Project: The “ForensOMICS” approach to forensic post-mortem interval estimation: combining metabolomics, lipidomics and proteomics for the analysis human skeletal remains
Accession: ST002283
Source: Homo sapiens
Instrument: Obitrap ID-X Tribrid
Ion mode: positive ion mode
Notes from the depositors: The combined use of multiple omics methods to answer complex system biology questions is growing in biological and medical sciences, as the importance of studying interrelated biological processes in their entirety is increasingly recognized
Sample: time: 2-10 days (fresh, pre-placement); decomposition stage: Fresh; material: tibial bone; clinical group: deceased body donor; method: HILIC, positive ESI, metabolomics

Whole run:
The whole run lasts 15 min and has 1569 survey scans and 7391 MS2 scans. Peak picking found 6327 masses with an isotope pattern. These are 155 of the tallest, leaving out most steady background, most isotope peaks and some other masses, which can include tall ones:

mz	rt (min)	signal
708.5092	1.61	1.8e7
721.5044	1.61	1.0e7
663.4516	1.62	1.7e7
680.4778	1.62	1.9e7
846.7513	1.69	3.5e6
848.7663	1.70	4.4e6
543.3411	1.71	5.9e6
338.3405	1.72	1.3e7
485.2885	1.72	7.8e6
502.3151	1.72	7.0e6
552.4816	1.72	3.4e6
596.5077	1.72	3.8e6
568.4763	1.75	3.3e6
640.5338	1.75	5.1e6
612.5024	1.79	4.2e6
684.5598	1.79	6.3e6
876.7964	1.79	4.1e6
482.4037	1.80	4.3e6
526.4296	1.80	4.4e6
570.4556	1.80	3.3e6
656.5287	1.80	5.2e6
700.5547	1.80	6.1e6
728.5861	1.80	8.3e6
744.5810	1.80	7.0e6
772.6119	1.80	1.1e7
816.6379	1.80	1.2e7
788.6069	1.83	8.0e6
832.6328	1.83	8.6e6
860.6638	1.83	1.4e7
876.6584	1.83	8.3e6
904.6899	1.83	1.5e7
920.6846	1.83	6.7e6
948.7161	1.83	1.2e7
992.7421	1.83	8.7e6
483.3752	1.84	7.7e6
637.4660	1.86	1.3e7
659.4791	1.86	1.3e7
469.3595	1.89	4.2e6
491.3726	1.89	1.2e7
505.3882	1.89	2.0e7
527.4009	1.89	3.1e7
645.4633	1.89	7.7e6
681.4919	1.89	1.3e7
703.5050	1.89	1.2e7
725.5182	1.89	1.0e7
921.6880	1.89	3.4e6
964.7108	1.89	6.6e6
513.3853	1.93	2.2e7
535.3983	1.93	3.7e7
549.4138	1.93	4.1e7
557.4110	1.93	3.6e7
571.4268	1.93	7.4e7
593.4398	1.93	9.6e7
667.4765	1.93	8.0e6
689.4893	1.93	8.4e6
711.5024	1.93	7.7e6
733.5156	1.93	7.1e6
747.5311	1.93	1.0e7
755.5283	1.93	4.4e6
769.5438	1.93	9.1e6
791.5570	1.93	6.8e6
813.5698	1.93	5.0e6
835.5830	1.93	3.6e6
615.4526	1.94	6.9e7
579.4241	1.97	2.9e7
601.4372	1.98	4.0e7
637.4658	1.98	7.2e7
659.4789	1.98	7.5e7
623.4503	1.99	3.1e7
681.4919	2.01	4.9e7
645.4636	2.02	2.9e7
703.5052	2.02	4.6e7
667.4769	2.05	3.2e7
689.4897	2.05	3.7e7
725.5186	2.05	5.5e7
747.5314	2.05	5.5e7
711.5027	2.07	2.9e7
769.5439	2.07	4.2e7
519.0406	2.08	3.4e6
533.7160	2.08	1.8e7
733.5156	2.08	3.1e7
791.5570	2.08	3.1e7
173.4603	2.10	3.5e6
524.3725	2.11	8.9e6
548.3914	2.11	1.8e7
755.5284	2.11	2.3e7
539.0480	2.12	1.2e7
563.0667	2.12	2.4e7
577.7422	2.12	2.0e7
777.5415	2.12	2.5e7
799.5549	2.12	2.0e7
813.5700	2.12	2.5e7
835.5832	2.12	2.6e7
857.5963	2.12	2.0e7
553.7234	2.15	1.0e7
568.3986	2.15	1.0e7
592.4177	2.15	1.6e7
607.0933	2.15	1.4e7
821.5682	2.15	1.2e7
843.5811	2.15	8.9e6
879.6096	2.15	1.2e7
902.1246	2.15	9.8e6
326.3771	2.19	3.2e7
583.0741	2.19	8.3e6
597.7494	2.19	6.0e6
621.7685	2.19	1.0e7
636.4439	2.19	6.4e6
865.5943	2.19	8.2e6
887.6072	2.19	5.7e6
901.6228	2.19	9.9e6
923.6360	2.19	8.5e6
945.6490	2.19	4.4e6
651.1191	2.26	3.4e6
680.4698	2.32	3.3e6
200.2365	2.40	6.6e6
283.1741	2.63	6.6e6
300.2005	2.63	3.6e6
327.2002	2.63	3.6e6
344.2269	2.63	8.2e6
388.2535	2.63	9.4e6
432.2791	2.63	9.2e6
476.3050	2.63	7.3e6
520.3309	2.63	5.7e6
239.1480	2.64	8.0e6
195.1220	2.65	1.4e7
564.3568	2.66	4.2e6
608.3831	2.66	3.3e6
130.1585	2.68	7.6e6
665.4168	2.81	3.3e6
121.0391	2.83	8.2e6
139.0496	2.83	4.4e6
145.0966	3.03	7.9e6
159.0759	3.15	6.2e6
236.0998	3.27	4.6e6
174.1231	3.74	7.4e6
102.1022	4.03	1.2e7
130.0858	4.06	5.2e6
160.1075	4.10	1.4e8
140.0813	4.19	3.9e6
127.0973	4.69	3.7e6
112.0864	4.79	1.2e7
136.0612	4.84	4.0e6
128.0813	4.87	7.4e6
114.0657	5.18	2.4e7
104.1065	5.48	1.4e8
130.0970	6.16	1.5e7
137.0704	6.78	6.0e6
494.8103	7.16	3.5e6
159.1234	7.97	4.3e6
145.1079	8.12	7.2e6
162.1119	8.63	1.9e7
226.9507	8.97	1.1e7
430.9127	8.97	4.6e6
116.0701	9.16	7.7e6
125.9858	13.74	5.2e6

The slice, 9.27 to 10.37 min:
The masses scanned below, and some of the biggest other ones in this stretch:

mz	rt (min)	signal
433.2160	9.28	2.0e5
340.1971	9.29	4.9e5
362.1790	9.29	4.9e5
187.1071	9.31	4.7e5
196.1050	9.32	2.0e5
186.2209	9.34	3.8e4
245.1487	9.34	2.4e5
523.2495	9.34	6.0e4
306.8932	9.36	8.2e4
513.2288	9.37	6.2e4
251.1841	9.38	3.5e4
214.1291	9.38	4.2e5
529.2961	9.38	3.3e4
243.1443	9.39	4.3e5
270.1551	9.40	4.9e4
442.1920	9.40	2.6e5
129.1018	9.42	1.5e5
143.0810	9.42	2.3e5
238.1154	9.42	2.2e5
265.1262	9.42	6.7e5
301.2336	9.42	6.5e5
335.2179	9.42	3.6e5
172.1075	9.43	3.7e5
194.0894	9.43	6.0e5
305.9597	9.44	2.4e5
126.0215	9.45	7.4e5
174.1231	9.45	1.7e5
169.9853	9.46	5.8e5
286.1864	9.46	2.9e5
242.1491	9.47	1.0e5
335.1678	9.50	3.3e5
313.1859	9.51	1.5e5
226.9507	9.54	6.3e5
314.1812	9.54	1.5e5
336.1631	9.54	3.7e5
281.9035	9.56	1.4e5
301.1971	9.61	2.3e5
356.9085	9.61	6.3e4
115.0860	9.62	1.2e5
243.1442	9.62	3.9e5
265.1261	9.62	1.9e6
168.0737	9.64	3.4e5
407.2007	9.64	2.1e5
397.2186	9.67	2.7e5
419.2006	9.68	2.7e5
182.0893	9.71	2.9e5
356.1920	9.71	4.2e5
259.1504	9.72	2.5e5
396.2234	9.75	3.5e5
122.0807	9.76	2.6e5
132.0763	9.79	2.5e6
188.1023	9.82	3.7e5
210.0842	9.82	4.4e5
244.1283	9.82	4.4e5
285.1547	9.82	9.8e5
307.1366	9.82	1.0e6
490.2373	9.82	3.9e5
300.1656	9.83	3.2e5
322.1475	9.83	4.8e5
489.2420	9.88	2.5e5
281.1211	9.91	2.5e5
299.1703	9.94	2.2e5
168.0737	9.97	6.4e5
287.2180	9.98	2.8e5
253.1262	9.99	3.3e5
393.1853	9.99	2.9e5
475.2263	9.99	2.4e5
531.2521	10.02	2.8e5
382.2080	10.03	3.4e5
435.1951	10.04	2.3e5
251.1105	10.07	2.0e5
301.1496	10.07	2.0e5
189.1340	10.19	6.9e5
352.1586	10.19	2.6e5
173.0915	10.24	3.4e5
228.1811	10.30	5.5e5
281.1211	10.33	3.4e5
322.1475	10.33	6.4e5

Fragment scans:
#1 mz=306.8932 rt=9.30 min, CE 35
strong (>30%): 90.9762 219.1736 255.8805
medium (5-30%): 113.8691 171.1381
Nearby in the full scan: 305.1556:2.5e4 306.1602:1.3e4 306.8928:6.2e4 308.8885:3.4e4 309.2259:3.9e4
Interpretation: Reads as inorganic or metal-containing ion.

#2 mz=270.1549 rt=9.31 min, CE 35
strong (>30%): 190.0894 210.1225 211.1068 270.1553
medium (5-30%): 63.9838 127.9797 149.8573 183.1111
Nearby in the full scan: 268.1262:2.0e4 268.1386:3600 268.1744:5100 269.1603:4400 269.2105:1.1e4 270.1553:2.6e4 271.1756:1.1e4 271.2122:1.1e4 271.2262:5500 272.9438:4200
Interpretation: Likely formula C11H19N5O3 ([M+H]+, ion C11H20N5O3+).
Assigned peaks:
  183.1111 C9H15N2O2+ (C2H5N3O lost)
  210.1225 C10H16N3O2+ (CH4N2O lost)
  211.1068 C10H15N2O3+ (CH5N3 lost)
  270.1553 C11H20N5O3+ (precursor)

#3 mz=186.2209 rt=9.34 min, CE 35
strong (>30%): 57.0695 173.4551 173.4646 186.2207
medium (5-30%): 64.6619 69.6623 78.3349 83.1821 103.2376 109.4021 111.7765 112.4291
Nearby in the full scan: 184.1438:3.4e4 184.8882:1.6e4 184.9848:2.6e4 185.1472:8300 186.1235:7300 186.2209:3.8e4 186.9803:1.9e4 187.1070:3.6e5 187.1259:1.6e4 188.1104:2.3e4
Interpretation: Composition C12H28N+; not identified further. This scan alone may not settle the call. Much of the strong signal is not assigned to this ion.

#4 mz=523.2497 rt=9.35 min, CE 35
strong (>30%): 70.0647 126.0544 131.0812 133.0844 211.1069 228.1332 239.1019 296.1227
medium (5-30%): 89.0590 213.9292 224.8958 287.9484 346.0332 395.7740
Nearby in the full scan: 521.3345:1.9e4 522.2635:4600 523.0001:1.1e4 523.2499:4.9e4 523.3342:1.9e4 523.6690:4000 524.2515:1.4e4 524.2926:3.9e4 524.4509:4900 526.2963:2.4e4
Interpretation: No confident match or formula.

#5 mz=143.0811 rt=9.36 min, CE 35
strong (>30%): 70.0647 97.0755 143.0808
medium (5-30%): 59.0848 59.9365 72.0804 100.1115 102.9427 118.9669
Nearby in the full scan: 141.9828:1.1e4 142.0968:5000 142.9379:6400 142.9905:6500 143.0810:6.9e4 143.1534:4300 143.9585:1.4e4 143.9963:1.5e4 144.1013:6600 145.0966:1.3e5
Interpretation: Composition C6H11N2O2+; not identified further. Likely class: Carboxylic acids and derivatives.
Assigned peaks:
  59.0848 C4H11+ (C2N2O2 lost)
  70.0647 C4H8N+ (C2H3NO2 lost)
  72.0804 C4H10N+ (C2HNO2 lost)
  97.0755 C5H9N2+ (CH2O2 lost)
  143.0808 C6H11N2O2+ (precursor)

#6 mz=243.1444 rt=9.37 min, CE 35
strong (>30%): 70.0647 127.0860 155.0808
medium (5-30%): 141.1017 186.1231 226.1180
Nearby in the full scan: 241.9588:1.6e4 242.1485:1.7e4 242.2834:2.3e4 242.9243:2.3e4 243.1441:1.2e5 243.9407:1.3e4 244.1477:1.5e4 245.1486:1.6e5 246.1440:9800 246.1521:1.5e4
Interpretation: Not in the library, but it fragments like H-Gly-Pro-Gly-NH2 (NCC(=O)N1CCCC1C(=O)NCC(N)=O) offset by +14.0157 = +CH2. Formula C10H18N4O3, [M+H]+. Likely change: one more CH2 (methylated form or homolog).
Assigned peaks:
  70.0647 C4H8N+ (C6H11N3O3 lost)
  127.0860 C6H11N2O+ (C4H8N2O2 lost)
  141.1017 C7H13N2O+ (C3H6N2O2 lost)
  155.0808 C7H11N2O2+ (C3H8N2O lost)
  186.1231 C8H16N3O2+ (C2H3NO lost)
  226.1180 C10H16N3O3+ (NH3 lost)

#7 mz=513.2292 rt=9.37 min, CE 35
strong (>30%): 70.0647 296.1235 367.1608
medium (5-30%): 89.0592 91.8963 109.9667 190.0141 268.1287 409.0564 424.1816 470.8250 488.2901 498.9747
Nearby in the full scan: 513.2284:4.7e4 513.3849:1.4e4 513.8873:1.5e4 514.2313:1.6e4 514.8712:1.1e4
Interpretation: Tentative composition C21H33N6O9+.
Assigned peaks:
  70.0647 C4H8N+
  89.0592 C4H9O2+
  296.1235 C15H20O6+•

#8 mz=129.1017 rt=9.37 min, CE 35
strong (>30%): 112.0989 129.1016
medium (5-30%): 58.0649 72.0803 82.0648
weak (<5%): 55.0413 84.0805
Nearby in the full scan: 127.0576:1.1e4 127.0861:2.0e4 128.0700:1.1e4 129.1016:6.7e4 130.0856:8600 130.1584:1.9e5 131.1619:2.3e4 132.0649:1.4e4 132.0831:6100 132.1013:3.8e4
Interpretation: Composition C6H13N2O+; not identified further.
Assigned peaks:
  58.0649 C3H8N+ (C3H5NO lost)
  72.0803 C4H10N+ (C2H3NO lost)
  82.0648 C5H8N+ (CH5NO lost)
  84.0805 C5H10N+ (CH3NO lost)
  129.1016 C6H13N2O+ (precursor)
Possible structures for C6H12N2O [M+H]+ (probability):
  1-oxido-4-aza-1-azoniabicyclo[2.2.2]octane, [O-][N+]12CCN(CC1)CC2 (13%)
  CC1=[N+]([O-])CCCN1C (in silico) (4%)
  not listed (83%)

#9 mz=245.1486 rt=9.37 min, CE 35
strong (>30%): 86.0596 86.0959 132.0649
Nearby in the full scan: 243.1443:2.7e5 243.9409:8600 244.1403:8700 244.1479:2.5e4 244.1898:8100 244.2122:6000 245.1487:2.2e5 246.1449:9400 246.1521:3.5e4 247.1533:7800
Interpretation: Likely CC(C)CC(N)C(=O)N1CC(O)CC1C(=O)O or a close isomer (C11H20N2O4, [M+H]+). Likely class: Carboxylic acids and derivatives.
Assigned peaks:
  86.0596 C4H8NO+ (C7H13NO3 lost)
  86.0959 C5H12N+ (C6H9NO4 lost)
  132.0649 C5H10NO3+ (C6H11NO lost)

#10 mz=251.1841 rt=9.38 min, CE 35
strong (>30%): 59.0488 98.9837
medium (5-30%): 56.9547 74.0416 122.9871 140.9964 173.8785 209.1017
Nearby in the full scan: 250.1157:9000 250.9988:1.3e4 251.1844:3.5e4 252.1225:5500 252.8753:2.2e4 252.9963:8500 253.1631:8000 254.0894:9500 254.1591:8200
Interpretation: Tentative composition C12H27O5+. This scan alone may not settle the call. Much of the strong signal is not assigned to this ion.

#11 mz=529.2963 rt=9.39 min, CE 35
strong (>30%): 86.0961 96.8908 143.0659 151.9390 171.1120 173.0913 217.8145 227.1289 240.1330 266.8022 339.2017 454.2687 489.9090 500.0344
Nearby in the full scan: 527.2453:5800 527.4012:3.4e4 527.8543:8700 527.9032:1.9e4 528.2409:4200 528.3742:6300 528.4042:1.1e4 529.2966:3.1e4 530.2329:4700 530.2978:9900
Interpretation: Likely formula C23H40N6O8 ([M+H]+, ion C23H41N6O8+). This scan alone may not settle the call.
Assigned peaks:
  86.0961 C5H12N+
  171.1120 C8H15N2O2+
  173.0913 C7H13N2O3+
  227.1289 C15H17NO+•
  240.1330 C11H18N3O3+
  339.2017 C16H27N4O4+ (C7H14N2O4 lost)

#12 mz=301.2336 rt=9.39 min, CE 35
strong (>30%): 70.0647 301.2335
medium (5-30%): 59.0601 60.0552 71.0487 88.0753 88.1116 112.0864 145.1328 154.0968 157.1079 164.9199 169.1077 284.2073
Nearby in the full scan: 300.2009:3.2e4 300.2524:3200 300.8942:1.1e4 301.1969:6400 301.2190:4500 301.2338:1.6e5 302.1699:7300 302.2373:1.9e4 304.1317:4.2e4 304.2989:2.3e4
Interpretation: Likely formula C13H28N6O2 ([M+H]+, ion C13H29N6O2+). Likely class: Carboxylic acids and derivatives.
Assigned peaks:
  59.0601 C2H7N2+
  70.0647 C4H8N+
  71.0487 C4H7O+
  88.0753 C4H10NO+
  88.1116 C5H14N+
  112.0864 C5H10N3+ (C8H19N3O2 lost)
  145.1328 C7H17N2O+ (C6H12N4O lost)
  154.0968 C7H12N3O+ (C6H17N3O lost)
  157.1079 C6H13N4O+ (C7H16N2O lost)
  169.1077 C7H13N4O+ (C6H16N2O lost)
  284.2073 C13H26N5O2+ (NH3 lost)
  301.2335 C13H29N6O2+ (precursor)
Possible structures for C13H28N6O2 [M+H]+ (probability):
  CC(C)CCNC(=O)CNC(=O)C(N)CCCN=C(N)N (in silico) (9%)
  CCC(C)CNC(=O)CNC(=O)C(N)CCCN=C(N)N (in silico) (8%)
  not listed (83%)

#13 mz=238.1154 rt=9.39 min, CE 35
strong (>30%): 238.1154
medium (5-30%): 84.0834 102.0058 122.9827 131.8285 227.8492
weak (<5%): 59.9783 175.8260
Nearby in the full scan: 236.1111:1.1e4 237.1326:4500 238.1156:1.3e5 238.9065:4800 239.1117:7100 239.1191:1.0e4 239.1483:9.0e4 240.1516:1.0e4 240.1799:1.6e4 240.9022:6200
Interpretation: Composition C9H17N3NaO3+; not identified further. This ion alone may not settle the call.

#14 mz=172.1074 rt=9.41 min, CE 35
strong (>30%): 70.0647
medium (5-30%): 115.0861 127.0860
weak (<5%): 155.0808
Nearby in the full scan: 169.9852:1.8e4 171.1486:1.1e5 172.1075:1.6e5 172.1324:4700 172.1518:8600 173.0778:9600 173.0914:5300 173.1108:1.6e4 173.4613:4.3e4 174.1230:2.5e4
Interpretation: Composition C7H14N3O2+; not identified further. Likely class: Carboxylic acids and derivatives.
Assigned peaks:
  70.0647 C4H8N+ (C3H6N2O2 lost)
  115.0861 C5H11N2O+ (C2H3NO lost)
  127.0860 C6H11N2O+ (CH3NO lost)
  155.0808 C7H11N2O2+ (NH3 lost)

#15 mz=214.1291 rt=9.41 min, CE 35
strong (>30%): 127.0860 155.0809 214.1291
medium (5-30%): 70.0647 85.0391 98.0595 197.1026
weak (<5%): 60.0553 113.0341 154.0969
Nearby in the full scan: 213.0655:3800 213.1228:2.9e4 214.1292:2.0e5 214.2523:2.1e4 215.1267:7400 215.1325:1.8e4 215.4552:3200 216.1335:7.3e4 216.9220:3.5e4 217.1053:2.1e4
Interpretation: Likely formula C8H15N5O2 ([M+H]+, ion C8H16N5O2+). Likely class: Carboxylic acids and derivatives.
Assigned peaks:
  70.0647 C4H8N+ (C4H8N4O2 lost)
  85.0391 C3H5N2O+ (C5H11N3O lost)
  98.0595 C5H8NO+ (C3H8N4O lost)
  113.0341 C4H5N2O2+ (C4H11N3 lost)
  127.0860 C6H11N2O+ (C2H5N3O lost)
  154.0969 C7H12N3O+ (CH4N2O lost)
  155.0809 C7H11N2O2+ (CH5N3 lost)
  197.1026 C8H13N4O2+ (NH3 lost)
  214.1291 C8H16N5O2+ (precursor)
Possible structures for C8H15N5O2 [M+H]+ (probability):
  2-[3-[(2S)-3,6-dioxopiperazin-2-yl]propyl]guanidine, NC(N)=NCCCC1NC(=O)CNC1=O (46%)
  not listed (54%)

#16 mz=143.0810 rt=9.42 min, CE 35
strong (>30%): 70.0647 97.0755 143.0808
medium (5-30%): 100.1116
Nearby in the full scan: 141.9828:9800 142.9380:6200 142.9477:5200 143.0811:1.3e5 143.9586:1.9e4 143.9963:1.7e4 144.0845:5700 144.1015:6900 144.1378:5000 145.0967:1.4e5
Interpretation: Composition C6H11N2O2+; not identified further. Likely class: Carboxylic acids and derivatives.
Assigned peaks:
  70.0647 C4H8N+ (C2H3NO2 lost)
  97.0755 C5H9N2+ (CH2O2 lost)
  143.0808 C6H11N2O2+ (precursor)

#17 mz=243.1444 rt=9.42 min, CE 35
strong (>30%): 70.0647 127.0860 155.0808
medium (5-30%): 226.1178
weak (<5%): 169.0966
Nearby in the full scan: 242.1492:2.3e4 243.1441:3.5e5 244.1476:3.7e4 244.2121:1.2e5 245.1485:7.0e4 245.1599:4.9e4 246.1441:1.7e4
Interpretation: Likely formula C10H18N4O3 ([M+H]+, ion C10H19N4O3+).
Assigned peaks:
  70.0647 C4H8N+ (C6H11N3O3 lost)
  127.0860 C6H11N2O+ (C4H8N2O2 lost)
  155.0808 C7H11N2O2+ (C3H8N2O lost)
  169.0966 C8H13N2O2+ (C2H6N2O lost)
  226.1178 C10H16N3O3+ (NH3 lost)
Possible structures for C10H18N4O3 [M+H]+ (probability):
  CC(NC(=O)C1CCCN1C(=O)CN)C(N)=O (in silico) (23%)
  not listed (77%)

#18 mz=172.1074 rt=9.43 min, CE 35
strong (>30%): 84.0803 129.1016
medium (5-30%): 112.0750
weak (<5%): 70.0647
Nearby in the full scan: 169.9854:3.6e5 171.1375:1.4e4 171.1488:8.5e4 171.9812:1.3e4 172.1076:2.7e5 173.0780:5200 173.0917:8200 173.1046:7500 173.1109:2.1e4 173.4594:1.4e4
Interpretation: Composition C7H14N3O2+; not identified further.
Assigned peaks:
  70.0647 C4H8N+ (C3H6N2O2 lost)
  84.0803 C5H10N+ (C2H4N2O2 lost)
  112.0750 C6H10NO+ (CH4N2O lost)
  129.1016 C6H13N2O+ (HNCO lost)

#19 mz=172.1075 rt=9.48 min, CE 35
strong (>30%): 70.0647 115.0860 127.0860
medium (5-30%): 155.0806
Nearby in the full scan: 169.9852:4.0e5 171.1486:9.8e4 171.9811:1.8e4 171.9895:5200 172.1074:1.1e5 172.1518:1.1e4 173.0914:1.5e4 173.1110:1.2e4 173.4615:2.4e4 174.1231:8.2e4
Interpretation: Composition C7H14N3O2+; not identified further. Likely class: Carboxylic acids and derivatives.
Assigned peaks:
  70.0647 C4H8N+ (C3H6N2O2 lost)
  115.0860 C5H11N2O+ (C2H3NO lost)
  127.0860 C6H11N2O+ (CH3NO lost)
  155.0806 C7H11N2O2+ (NH3 lost)

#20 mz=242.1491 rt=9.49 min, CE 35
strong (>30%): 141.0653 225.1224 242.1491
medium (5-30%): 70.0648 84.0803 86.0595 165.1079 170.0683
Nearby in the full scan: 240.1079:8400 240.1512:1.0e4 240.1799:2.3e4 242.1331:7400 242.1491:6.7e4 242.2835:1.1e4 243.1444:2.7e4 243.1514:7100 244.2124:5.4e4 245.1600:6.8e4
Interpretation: Likely formula C11H19N3O3 ([M+H]+, ion C11H20N3O3+). Likely class: Carboxylic acids and derivatives.
Assigned peaks:
  70.0648 C4H8N+ (C7H12N2O3 lost)
  84.0803 C5H10N+ (C6H10N2O3 lost)
  86.0595 C4H8NO+ (C7H12N2O2 lost)
  141.0653 C6H9N2O2+ (C5H11NO lost)
  170.0683 C7H10N2O3+•
  225.1224 C11H17N2O3+ (NH3 lost)
  242.1491 C11H20N3O3+ (precursor)
Possible structures for C11H19N3O3 [M+H]+ (probability):
  NCCCCC1NC(=O)C2CC(O)CN2C1=O (in silico) (12%)
  not listed (88%)

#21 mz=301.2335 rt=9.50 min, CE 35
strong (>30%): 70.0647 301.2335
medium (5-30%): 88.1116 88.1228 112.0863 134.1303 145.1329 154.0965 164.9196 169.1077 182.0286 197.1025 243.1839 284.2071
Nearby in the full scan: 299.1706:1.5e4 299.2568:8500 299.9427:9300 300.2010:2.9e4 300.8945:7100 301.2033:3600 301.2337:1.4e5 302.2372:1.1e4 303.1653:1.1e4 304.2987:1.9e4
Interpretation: Likely formula C13H28N6O2 ([M+H]+, ion C13H29N6O2+). Likely class: Carboxylic acids and derivatives.
Assigned peaks:
  70.0647 C4H8N+
  88.1116 C5H14N+
  112.0863 C5H10N3+ (C8H19N3O2 lost)
  145.1329 C7H17N2O+ (C6H12N4O lost)
  154.0965 C7H12N3O+ (C6H17N3O lost)
  169.1077 C7H13N4O+ (C6H16N2O lost)
  284.2071 C13H26N5O2+ (NH3 lost)
  301.2335 C13H29N6O2+ (precursor)
Possible structures for C13H28N6O2 [M+H]+ (probability):
  CC(C)CCNC(=O)CNC(=O)C(N)CCCN=C(N)N (in silico) (9%)
  CCC(C)CNC(=O)CNC(=O)C(N)CCCN=C(N)N (in silico) (8%)
  not listed (83%)

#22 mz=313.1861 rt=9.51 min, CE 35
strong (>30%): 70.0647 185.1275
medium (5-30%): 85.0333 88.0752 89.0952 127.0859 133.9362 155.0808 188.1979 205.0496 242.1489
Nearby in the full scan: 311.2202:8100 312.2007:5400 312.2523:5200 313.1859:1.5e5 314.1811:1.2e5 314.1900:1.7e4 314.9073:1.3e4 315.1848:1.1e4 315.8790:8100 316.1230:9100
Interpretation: Likely formula C14H24N4O4 ([M+H]+, ion C14H25N4O4+).
Assigned peaks:
  70.0647 C4H8N+
  88.0752 C4H10NO+
  89.0952 C5H13O+
  127.0859 C6H11N2O+ (C8H14N2O3 lost)
  155.0808 C7H11N2O2+ (C7H14N2O2 lost)
  185.1275 C9H17N2O2+ (C5H8N2O2 lost)
  242.1489 C11H20N3O3+ (C3H5NO lost)
Possible structures for C14H24N4O4 [M+H]+ (probability):
  CC(N)C(=O)NCC(=O)N1CCCC1C(=O)N1CCOCC1 (in silico) (14%)
  not listed (86%)

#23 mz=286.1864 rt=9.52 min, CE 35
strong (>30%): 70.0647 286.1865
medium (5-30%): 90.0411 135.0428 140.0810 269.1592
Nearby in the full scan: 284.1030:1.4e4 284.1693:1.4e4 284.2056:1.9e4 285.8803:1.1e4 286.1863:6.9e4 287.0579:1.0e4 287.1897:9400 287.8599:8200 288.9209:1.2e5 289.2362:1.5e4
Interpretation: Composition C12H24N5O3+; not identified further.
Assigned peaks:
  70.0647 C4H8N+
  135.0428 C8H7O2+
  140.0810 C6H10N3O+ (C6H14N2O2 lost)
  269.1592 C12H21N4O3+ (NH3 lost)
  286.1865 C12H24N5O3+ (precursor)

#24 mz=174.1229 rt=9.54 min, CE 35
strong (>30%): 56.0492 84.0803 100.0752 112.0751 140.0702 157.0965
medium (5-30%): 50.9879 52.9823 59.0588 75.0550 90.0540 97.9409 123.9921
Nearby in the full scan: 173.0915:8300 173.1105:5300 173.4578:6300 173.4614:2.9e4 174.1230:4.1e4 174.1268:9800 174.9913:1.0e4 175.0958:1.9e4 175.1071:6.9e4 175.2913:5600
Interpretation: Likely formula C7H15N3O2 ([M+H]+, ion C7H16N3O2+).
Assigned peaks:
  56.0492 C3H6N+ (C4H10N2O2 lost)
  75.0550 C2H7N2O+ (C5H9NO lost)
  84.0803 C5H10N+ (C2H6N2O2 lost)
  90.0540 C3H8NO2+ (C4H8N2 lost)
  100.0752 C5H10NO+ (C2H6N2O lost)
  112.0751 C6H10NO+ (CH6N2O lost)
  157.0965 C7H13N2O2+ (NH3 lost)

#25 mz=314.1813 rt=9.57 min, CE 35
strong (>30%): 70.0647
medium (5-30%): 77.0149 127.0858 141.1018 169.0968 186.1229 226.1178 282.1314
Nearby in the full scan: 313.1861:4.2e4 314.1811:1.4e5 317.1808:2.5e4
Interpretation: Likely formula C13H23N5O4 ([M+H]+, ion C13H24N5O4+). Likely class: Polypeptides.
Assigned peaks:
  70.0647 C4H8N+
  127.0858 C6H11N2O+ (C7H13N3O3 lost)
  141.1018 C7H13N2O+ (C6H11N3O3 lost)
  169.0968 C8H13N2O2+ (C5H11N3O2 lost)
  186.1229 C8H16N3O2+ (C5H8N2O2 lost)
  226.1178 C10H16N3O3+ (C3H8N2O lost)
Possible structures for C13H23N5O4 [M+H]+ (probability):
  CC(N)C(=O)NCC(=O)N1CCCC1C(=O)NC(C)C(N)=O (in silico) (8%)
  CC(NC(=O)C1CCCN1C(=O)C(C)NC(=O)CN)C(N)=O (in silico) (7%)
  not listed (85%)

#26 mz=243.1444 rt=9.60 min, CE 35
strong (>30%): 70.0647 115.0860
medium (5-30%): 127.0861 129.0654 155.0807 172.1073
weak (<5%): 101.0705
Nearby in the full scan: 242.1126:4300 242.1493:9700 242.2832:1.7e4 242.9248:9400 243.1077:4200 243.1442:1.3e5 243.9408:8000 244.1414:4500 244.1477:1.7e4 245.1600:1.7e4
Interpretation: Likely formula C10H18N4O3 ([M+H]+, ion C10H19N4O3+).
Assigned peaks:
  70.0647 C4H8N+ (C6H11N3O3 lost)
  101.0705 C4H9N2O+ (C6H10N2O2 lost)
  115.0860 C5H11N2O+ (C5H8N2O2 lost)
  127.0861 C6H11N2O+ (C4H8N2O2 lost)
  129.0654 C5H9N2O2+ (C5H10N2O lost)
  155.0807 C7H11N2O2+ (C3H8N2O lost)
  172.1073 C7H14N3O2+ (C3H5NO lost)
Possible structures for C10H18N4O3 [M+H]+ (probability):
  CC(N)C(=O)NCC(=O)N1CCCC1C(N)=O (in silico) (21%)
  not listed (79%)

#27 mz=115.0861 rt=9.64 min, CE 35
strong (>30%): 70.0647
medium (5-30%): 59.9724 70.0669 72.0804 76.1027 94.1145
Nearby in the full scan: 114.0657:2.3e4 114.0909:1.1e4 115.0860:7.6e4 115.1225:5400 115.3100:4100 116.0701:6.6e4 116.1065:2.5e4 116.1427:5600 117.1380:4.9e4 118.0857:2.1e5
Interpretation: Composition C5H11N2O+; not identified further. Likely class: Carboxylic acids and derivatives. May be an in-source fragment.
Assigned peaks:
  70.0647 C4H8N+ (CH3NO lost)
  72.0804 C4H10N+ (HNCO lost)

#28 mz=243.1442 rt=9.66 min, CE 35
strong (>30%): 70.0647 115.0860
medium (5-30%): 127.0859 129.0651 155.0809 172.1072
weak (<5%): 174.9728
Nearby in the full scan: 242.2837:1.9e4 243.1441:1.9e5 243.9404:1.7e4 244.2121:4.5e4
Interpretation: Likely formula C10H18N4O3 ([M+H]+, ion C10H19N4O3+).
Assigned peaks:
  70.0647 C4H8N+ (C6H11N3O3 lost)
  115.0860 C5H11N2O+ (C5H8N2O2 lost)
  127.0859 C6H11N2O+ (C4H8N2O2 lost)
  129.0651 C5H9N2O2+ (C5H10N2O lost)
  155.0809 C7H11N2O2+ (C3H8N2O lost)
  172.1072 C7H14N3O2+ (C3H5NO lost)
Possible structures for C10H18N4O3 [M+H]+ (probability):
  CC(N)C(=O)NCC(=O)N1CCCC1C(N)=O (in silico) (21%)
  not listed (79%)

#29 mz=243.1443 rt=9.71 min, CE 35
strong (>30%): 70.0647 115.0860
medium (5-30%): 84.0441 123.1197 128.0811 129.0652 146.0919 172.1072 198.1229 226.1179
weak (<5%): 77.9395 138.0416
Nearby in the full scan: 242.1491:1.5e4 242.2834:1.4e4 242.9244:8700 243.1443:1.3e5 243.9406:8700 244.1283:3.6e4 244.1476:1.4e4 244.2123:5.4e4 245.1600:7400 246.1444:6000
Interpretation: Composition C10H19N4O3+; not identified further. Likely class: Carboxylic acids and derivatives.
Assigned peaks:
  70.0647 C4H8N+ (C6H11N3O3 lost)
  84.0441 C4H6NO+ (C6H13N3O2 lost)
  115.0860 C5H11N2O+ (C5H8N2O2 lost)
  128.0811 C5H10N3O+ (C5H9NO2 lost)
  129.0652 C5H9N2O2+ (C5H10N2O lost)
  146.0919 C5H12N3O2+ (C5H7NO lost)
  172.1072 C7H14N3O2+ (C3H5NO lost)
  198.1229 C9H16N3O2+ (CH3NO lost)
  226.1179 C10H16N3O3+ (NH3 lost)

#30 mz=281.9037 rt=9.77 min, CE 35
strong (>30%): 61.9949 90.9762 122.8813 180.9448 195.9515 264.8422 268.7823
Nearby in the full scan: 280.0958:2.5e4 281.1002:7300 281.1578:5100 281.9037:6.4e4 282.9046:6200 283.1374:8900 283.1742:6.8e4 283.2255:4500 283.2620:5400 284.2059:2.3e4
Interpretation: Reads as inorganic or metal-containing ion.

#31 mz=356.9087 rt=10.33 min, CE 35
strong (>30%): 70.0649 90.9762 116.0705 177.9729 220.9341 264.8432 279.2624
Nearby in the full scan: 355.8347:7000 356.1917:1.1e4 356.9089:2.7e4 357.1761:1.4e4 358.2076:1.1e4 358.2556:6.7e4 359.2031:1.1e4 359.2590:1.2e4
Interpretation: Reads as inorganic or metal-containing ion. This scan alone may not settle the call.

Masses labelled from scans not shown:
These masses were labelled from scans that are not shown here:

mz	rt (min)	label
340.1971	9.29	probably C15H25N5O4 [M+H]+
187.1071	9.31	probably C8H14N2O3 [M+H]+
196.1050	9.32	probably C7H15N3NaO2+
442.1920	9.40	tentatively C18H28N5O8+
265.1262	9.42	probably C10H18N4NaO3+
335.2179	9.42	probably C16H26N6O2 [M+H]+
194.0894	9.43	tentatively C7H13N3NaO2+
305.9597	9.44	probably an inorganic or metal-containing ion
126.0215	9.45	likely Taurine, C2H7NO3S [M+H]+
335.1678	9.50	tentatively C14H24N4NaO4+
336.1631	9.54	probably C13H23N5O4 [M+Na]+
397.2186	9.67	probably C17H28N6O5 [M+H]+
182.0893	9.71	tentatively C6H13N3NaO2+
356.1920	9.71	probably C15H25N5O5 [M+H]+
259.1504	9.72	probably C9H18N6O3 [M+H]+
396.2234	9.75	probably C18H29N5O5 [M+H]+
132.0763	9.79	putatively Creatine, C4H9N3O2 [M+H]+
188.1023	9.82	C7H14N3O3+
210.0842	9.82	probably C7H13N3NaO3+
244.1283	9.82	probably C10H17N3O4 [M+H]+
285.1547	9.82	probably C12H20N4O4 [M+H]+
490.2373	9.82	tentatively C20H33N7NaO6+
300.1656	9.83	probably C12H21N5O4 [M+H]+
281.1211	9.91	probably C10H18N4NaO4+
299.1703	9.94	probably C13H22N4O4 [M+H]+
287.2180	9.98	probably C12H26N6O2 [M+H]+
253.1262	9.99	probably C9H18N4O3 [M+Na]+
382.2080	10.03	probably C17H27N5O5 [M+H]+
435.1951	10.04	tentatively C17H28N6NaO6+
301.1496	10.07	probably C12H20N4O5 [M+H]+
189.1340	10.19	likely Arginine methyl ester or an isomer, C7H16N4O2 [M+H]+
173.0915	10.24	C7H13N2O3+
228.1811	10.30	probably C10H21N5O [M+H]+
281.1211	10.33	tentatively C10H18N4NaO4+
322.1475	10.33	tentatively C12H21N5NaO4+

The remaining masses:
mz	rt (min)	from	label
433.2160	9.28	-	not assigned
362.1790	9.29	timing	probably [M+Na]+ of the molecule that gives 340.1971 (C15H25N5O4)
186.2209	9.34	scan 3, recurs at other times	probably C12H28N+ (the spectrum may be mixed) (perhaps background, or a peak's tail)
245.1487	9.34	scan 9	likely CC(C)CC(N)C(=O)N1CC(O)CC1C(=O)O or an isomer, C11H20N2O4 [M+H]+
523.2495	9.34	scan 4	not assigned
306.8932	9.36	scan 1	probably an inorganic or metal-containing ion
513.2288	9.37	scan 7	tentatively C21H33N6O9+
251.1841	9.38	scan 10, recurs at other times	tentatively C12H27O5+ (the spectrum may be mixed) (perhaps background, or a peak's tail)
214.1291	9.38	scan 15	probably C8H15N5O2 [M+H]+
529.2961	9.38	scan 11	probably C23H40N6O8 [M+H]+
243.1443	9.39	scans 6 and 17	probably C10H18N4O3 [M+H]+
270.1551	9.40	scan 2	probably C11H19N5O3 [M+H]+
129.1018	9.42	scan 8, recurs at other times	C6H13N2O+ (perhaps background, or a peak's tail)
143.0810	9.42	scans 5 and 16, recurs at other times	C6H11N2O2+ (perhaps background, or a peak's tail)
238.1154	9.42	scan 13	probably C9H17N3NaO3+
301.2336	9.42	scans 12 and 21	probably C13H28N6O2 [M+H]+
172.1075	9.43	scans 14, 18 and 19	C7H14N3O2+
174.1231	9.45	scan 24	probably C7H15N3O2 [M+H]+
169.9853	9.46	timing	probably [M+2Na-H]+ of the molecule that gives 126.0215 (likely Taurine)
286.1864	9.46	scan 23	C12H24N5O3+
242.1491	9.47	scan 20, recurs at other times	probably C11H19N3O3 [M+H]+ (perhaps background, or a peak's tail)
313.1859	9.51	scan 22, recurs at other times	probably C14H24N4O4 [M+H]+ (perhaps background, or a peak's tail)
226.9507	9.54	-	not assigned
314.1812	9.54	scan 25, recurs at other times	probably C13H23N5O4 [M+H]+ (perhaps background, or a peak's tail)
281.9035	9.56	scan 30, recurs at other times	probably an inorganic or metal-containing ion (perhaps background, or a peak's tail)
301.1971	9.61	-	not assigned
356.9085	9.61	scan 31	probably an inorganic or metal-containing ion
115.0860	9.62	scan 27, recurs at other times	C5H11N2O+ (perhaps background, or a peak's tail)
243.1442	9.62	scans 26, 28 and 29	probably C10H18N4O3 [M+H]+
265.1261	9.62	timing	probably [M+Na]+ of the molecule that gives 243.1442 (C10H18N4O3)
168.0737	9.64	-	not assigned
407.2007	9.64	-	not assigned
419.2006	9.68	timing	probably [M+Na]+ of the molecule that gives 397.2186 (C17H28N6O5)
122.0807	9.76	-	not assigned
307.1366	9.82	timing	probably [M+Na]+ of the molecule that gives 285.1547 (C12H20N4O4)
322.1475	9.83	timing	probably [M+Na]+ of the molecule that gives 300.1656 (C12H21N5O4)
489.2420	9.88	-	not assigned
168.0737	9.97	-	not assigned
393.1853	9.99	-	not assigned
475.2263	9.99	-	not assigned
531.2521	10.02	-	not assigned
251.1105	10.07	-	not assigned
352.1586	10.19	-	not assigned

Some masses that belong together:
- At 9.29 min, 2 masses probably come from one molecule, C15H25N5O4: 340.1971 [M+H]+ and 362.1790 [M+Na]+.
- At 9.45 min, 2 masses probably come from one molecule, likely Taurine (C2H7NO3S): 126.0215 [M+H]+ and 169.9853 [M+2Na-H]+.
- At 9.62 min, 2 masses probably come from one molecule, C10H18N4O3: 243.1442 [M+H]+ and 265.1261 [M+Na]+.
- At 9.67 min, 2 masses probably come from one molecule, C17H28N6O5: 397.2186 [M+H]+ and 419.2006 [M+Na]+.
- At 9.82 min, 2 masses probably come from one molecule, C12H20N4O4: 285.1547 [M+H]+ and 307.1366 [M+Na]+.
- At 9.83 min, 2 masses probably come from one molecule, C12H21N5O4: 300.1656 [M+H]+ and 322.1475 [M+Na]+.